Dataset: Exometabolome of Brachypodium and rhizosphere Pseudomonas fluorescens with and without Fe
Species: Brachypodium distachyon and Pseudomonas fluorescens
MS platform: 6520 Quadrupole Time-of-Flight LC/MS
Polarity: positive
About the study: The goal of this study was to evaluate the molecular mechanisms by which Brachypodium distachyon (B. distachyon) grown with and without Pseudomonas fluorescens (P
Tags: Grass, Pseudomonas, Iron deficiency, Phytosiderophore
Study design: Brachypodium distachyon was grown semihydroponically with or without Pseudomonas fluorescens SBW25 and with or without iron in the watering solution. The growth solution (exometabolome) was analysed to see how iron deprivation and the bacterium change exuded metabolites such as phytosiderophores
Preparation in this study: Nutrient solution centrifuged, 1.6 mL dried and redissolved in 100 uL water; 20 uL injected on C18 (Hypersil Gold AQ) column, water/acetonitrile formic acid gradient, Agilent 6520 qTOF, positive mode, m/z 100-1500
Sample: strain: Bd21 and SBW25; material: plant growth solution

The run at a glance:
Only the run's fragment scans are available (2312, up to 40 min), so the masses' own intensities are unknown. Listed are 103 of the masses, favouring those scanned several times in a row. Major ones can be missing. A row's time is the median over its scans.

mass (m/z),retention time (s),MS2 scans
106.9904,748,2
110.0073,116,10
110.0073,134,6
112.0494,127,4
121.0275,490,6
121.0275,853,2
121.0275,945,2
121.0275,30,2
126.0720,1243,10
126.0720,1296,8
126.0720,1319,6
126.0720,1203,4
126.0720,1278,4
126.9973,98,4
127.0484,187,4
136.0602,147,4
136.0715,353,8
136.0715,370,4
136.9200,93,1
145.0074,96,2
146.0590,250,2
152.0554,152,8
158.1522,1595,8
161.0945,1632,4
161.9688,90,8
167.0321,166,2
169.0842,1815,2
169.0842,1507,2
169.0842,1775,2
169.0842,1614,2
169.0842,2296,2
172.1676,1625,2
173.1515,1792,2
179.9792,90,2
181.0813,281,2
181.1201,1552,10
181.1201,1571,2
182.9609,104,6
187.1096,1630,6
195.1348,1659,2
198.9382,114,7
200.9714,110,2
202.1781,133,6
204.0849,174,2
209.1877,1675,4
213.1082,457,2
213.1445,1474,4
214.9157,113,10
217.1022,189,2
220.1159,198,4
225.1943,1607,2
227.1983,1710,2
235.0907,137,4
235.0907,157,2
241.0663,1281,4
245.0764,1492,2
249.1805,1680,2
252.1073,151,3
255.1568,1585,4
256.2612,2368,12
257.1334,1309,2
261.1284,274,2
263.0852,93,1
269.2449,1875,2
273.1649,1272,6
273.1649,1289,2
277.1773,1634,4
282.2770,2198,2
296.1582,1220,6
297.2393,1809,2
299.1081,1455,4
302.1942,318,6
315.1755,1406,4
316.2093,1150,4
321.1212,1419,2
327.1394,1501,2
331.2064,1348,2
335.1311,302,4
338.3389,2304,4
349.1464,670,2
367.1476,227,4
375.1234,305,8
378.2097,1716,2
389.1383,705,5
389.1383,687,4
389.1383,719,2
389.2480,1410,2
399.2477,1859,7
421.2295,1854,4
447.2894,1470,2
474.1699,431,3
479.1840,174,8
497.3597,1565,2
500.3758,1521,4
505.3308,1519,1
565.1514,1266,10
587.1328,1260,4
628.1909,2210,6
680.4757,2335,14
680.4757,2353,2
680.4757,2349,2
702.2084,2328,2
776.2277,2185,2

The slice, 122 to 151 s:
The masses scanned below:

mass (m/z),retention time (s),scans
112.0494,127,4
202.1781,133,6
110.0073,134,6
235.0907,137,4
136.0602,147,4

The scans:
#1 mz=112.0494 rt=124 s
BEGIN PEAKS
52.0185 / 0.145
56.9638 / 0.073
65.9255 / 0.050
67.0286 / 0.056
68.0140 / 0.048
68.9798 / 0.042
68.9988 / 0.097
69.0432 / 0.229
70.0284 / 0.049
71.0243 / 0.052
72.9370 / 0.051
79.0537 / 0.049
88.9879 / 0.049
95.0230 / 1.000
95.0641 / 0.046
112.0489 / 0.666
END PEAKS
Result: C4H6N3O+; most likely C4H5N3O as [M+H]+. No structure assigned. This scan alone may not settle the call.
Annotated peaks:
- 52.0185 C3H2N+ (CH4N2O lost)
- 67.0286 C3H3N2+ (CH3NO lost)
- 69.0432 C3H5N2+ (HNCO lost)
- 70.0284 C3H4NO+ (CH2N2 lost)
- 71.0243 C2H3N2O+ (C2H3N lost)
- 95.0230 C4H3N2O+ (NH3 lost)
- 112.0489 C4H6N3O+ precursor

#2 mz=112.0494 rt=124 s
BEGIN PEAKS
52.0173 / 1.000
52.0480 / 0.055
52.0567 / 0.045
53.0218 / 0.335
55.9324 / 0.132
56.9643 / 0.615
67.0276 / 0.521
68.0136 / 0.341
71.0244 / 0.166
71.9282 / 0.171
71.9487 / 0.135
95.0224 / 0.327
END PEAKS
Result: C4H6N3O+; most likely C4H5N3O as [M+H]+. No structure assigned. This scan alone may not settle the call.
Annotated peaks:
- 52.0173 C3H2N+ (CH4N2O lost)
- 67.0276 C3H3N2+ (CH3NO lost)
- 68.0136 C3H2NO+ (CH4N2 lost)
- 71.0244 C2H3N2O+ (C2H3N lost)
- 95.0224 C4H3N2O+ (NH3 lost)

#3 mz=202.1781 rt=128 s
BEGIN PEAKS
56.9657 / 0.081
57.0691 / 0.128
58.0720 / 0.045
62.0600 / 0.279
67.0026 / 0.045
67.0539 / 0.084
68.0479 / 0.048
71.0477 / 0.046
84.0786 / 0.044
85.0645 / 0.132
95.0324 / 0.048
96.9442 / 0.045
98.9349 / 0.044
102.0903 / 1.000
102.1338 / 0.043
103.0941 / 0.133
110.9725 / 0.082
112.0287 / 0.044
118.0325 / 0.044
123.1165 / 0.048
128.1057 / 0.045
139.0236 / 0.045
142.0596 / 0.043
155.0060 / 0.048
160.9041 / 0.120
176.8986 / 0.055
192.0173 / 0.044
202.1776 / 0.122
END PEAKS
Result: [M+H]+ of C11H23NO2, probably 4-Hydroxy-1-(2-hydroxyethyl)-2,2,6,6-tetramethylpiperidine, CC1(C)CC(O)CC(C)(C)N1CCO.
Annotated peaks:
- 57.0691 C4H9+
- 62.0600 C2H8NO+
- 67.0539 C5H7+
- 68.0479 C4H6N+
- 71.0477 C4H7O+
- 85.0645 C5H9O+
- 102.0903 C5H12NO+
- 123.1165 C9H15+
- 128.1057 C7H14NO+ (C4H10O lost)
- 202.1776 C11H24NO2+ precursor
Structure candidates for C11H23NO2 [M+H]+, most likely first:
- 4-Hydroxy-1-(2-hydroxyethyl)-2,2,6,6-tetramethylpiperidine, CC1(C)CC(O)CC(C)(C)N1CCO, p=0.83
- not listed, p=0.17

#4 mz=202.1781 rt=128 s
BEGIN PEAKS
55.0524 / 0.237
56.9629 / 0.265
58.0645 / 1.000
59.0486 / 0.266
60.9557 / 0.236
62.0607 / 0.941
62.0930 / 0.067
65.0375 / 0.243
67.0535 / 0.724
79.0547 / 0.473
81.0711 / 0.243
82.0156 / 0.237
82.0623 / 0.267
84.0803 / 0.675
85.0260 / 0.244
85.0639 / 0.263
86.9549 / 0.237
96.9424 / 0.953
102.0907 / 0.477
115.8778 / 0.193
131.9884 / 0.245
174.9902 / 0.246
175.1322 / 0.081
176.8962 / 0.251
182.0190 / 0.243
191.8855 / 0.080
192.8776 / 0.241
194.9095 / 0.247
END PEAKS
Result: Tentatively 4-Hydroxy-1-(2-hydroxyethyl)-2,2,6,6-tetramethylpiperidine, CC1(C)CC(O)CC(C)(C)N1CCO (C11H23NO2, [M+H]+).

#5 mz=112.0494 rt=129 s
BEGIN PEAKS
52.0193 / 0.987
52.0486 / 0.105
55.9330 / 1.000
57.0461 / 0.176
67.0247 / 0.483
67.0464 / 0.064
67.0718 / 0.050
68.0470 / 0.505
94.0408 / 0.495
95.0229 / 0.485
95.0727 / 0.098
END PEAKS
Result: C4H6N3O+; most likely C4H5N3O as [M+H]+. No structure assigned.

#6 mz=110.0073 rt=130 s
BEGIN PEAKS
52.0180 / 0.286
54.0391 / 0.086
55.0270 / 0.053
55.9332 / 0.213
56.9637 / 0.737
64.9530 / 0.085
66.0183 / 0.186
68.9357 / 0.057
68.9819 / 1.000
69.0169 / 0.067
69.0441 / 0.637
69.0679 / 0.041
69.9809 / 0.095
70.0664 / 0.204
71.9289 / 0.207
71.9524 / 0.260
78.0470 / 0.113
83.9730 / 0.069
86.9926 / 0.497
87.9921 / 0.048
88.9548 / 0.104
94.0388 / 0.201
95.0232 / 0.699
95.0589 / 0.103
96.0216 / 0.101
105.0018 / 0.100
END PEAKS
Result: Reads as inorganic or metal-containing ion. This scan alone may not settle the call.

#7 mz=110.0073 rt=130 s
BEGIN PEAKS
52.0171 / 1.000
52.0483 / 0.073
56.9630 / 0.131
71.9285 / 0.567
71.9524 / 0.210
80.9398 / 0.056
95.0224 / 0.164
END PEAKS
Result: Reads as inorganic or metal-containing ion. This scan alone may not settle the call.

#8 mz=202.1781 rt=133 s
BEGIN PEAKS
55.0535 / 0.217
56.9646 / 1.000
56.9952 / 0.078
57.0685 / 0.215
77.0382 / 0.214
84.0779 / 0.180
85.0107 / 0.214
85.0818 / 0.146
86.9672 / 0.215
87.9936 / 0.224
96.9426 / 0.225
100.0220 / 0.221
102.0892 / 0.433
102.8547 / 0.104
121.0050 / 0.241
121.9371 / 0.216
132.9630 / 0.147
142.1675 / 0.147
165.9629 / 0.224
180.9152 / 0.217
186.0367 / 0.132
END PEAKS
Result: Tentative composition C11H24NO2+. Some main peaks are unassigned, so the spectrum may be mixed.

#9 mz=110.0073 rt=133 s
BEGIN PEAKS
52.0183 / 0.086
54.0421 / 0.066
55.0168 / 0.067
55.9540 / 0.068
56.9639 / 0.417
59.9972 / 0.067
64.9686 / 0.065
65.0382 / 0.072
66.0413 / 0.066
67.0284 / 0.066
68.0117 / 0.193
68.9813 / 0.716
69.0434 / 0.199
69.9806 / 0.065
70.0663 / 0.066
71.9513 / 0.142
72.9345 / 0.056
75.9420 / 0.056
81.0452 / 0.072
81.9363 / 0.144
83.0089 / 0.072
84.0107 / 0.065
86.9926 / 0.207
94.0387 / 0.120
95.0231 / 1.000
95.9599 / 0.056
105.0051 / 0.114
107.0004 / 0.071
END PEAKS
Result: Low-mass fragments fit 52.0183 C3H2N+. No formula scored well. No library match.

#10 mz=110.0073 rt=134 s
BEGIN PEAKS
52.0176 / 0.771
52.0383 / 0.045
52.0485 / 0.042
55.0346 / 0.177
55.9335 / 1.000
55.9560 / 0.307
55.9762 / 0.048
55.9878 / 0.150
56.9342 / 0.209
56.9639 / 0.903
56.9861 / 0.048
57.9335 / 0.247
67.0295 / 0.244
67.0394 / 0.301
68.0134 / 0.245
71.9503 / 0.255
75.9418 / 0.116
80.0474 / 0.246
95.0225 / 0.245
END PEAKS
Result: Low-mass fragments fit 52.0176 C3H2N+. No formula scored well. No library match.

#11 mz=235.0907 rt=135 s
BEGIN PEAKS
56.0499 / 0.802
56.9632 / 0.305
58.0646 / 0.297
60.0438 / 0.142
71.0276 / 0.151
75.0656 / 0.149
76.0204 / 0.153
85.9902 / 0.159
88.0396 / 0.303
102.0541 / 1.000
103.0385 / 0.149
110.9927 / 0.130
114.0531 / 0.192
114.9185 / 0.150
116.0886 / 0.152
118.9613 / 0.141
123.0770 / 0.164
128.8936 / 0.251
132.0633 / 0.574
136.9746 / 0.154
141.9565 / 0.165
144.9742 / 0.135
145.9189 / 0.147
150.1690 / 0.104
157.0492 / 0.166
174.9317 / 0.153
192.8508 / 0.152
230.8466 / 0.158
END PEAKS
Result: C8H15N2O6+; most likely C8H14N2O6 as [M+H]+. No structure assigned.

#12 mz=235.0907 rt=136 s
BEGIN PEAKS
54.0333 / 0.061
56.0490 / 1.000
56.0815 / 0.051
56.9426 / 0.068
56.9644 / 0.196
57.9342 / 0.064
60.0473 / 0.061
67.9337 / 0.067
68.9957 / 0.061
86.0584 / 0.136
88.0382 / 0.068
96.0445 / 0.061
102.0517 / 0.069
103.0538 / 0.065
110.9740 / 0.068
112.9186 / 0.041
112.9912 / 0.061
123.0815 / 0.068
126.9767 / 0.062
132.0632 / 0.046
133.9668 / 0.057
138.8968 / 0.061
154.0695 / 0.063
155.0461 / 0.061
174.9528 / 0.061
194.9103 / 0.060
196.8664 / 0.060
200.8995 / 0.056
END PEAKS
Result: Tentatively Ethylenediaminetriacetic acid, O=C(O)CNCCN(CC(=O)O)CC(=O)O (C8H14N2O6, [M+H]+). Class: Carboxylic acids and derivatives.
Annotated peaks:
- 54.0333 C3H4N+
- 56.0490 C3H6N+
- 68.9957 C3HO2+
- 86.0584 C4H8NO+
- 88.0382 C3H6NO2+
- 96.0445 C5H6NO+
- 154.0695 C4H12NO5+ (C4H3NO lost)
Structure candidates for C8H14N2O6 [M+H]+, most likely first:
- Ethylenediaminetriacetic acid, O=C(O)CNCCN(CC(=O)O)CC(=O)O, p=0.52
- 2-amino-4-[bis(carboxymethyl)amino]butanoic acid, NC(CCN(CC(=O)O)CC(=O)O)C(=O)O, p=0.03
- not listed, p=0.45

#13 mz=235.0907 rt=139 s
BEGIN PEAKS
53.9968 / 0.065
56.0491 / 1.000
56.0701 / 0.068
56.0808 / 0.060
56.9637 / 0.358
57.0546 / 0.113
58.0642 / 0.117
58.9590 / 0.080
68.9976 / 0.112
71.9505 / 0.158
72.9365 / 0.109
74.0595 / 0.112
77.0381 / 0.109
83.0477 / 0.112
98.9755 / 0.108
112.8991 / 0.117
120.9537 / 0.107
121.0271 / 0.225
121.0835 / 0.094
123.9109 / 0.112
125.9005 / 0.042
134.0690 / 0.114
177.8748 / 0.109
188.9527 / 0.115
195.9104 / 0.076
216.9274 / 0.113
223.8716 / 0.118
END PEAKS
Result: The ion is C8H15N2O6+. This scan alone may not settle the call.

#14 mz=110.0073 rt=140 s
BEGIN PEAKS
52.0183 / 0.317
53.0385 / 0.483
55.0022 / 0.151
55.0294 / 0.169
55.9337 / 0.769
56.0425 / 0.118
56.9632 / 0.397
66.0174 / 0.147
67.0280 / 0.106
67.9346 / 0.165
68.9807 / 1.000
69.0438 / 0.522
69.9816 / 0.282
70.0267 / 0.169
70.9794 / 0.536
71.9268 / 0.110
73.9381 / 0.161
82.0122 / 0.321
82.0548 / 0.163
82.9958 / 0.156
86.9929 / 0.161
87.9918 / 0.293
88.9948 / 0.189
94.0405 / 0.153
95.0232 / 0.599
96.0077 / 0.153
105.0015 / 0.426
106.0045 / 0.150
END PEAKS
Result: Losses from the precursor: HCN to 82.9958, CO to 82.0122, CO2 to 66.0174. Low-mass fragments fit 55.0294 C2H3N2+, 52.0183 C3H2N+. No formula scored well. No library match.

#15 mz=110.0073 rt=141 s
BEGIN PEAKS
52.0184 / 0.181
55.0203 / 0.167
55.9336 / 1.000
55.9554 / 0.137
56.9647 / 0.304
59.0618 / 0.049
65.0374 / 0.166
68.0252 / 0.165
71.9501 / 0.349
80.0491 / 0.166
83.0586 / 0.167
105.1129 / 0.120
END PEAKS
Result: Low-mass fragments fit 52.0184 C3H2N+. No formula scored well. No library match.

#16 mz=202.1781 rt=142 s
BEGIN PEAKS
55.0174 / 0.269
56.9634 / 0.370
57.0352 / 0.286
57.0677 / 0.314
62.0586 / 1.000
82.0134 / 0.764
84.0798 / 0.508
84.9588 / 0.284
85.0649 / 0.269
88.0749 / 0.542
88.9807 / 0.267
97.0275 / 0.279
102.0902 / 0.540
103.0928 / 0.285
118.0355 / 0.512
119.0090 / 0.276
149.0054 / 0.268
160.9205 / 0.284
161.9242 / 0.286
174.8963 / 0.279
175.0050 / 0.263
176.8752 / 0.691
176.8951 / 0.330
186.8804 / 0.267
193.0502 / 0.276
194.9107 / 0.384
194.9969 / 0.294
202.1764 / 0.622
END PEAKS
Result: Low-mass fragments fit 88.0749 C4H10NO+, 84.0798 C5H10N+, 62.0586 C2H8NO+. Commonly read as 84.0798 (lysine or pipecolate immonium), though other structures fit. No formula scored well. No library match.

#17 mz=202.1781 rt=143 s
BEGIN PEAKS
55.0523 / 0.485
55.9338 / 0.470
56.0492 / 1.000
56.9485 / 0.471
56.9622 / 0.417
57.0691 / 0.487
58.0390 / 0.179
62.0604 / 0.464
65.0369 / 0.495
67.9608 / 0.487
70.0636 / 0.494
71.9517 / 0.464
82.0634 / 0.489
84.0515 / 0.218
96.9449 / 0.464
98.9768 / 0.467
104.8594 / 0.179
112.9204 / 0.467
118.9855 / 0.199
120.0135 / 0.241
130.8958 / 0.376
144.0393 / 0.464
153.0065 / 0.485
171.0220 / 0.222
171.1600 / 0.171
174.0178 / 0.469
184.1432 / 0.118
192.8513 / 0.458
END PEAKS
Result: Tentative composition C11H24NO2+. Some main peaks are unassigned, so the spectrum may be mixed.

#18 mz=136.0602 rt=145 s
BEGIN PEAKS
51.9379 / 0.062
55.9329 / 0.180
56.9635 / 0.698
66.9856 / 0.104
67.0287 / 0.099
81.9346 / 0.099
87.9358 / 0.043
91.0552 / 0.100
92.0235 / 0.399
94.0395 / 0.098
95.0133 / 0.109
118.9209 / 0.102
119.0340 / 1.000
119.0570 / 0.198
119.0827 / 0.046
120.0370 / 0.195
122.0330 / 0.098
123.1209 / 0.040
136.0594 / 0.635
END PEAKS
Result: The ion is C5H6N5+.

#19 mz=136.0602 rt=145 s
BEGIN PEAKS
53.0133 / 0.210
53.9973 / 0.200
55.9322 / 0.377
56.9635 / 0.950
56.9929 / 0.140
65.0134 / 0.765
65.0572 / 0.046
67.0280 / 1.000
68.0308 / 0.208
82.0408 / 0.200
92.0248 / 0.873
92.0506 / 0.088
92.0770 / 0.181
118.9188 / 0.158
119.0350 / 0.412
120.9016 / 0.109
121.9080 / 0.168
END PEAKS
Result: The ion is C5H6N5+.

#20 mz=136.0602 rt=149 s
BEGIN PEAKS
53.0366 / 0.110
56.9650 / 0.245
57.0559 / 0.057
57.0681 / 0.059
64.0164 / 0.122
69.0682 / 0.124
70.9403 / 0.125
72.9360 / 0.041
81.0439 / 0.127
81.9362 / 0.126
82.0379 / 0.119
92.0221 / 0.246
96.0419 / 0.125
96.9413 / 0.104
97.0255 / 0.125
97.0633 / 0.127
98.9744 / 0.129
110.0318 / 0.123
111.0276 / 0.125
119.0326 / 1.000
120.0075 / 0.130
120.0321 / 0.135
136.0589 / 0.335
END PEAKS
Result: The ion is C5H6N5+. This scan alone may not settle the call. Some main peaks are unassigned, so the spectrum may be mixed.

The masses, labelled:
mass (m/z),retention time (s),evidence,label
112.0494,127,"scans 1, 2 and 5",probably C4H5N3O [M+H]+
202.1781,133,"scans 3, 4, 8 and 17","likely 4-Hydroxy-1-(2-hydroxyethyl)-2,2,6,6-tetramethylpiperidine, C11H23NO2 [M+H]+, usually a lab contaminant"
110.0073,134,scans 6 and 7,probably an inorganic or metal-containing ion
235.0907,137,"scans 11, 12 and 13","tentatively Ethylenediaminetriacetic acid, C8H14N2O6 [M+H]+"
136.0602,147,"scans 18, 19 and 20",probably C5H6N5+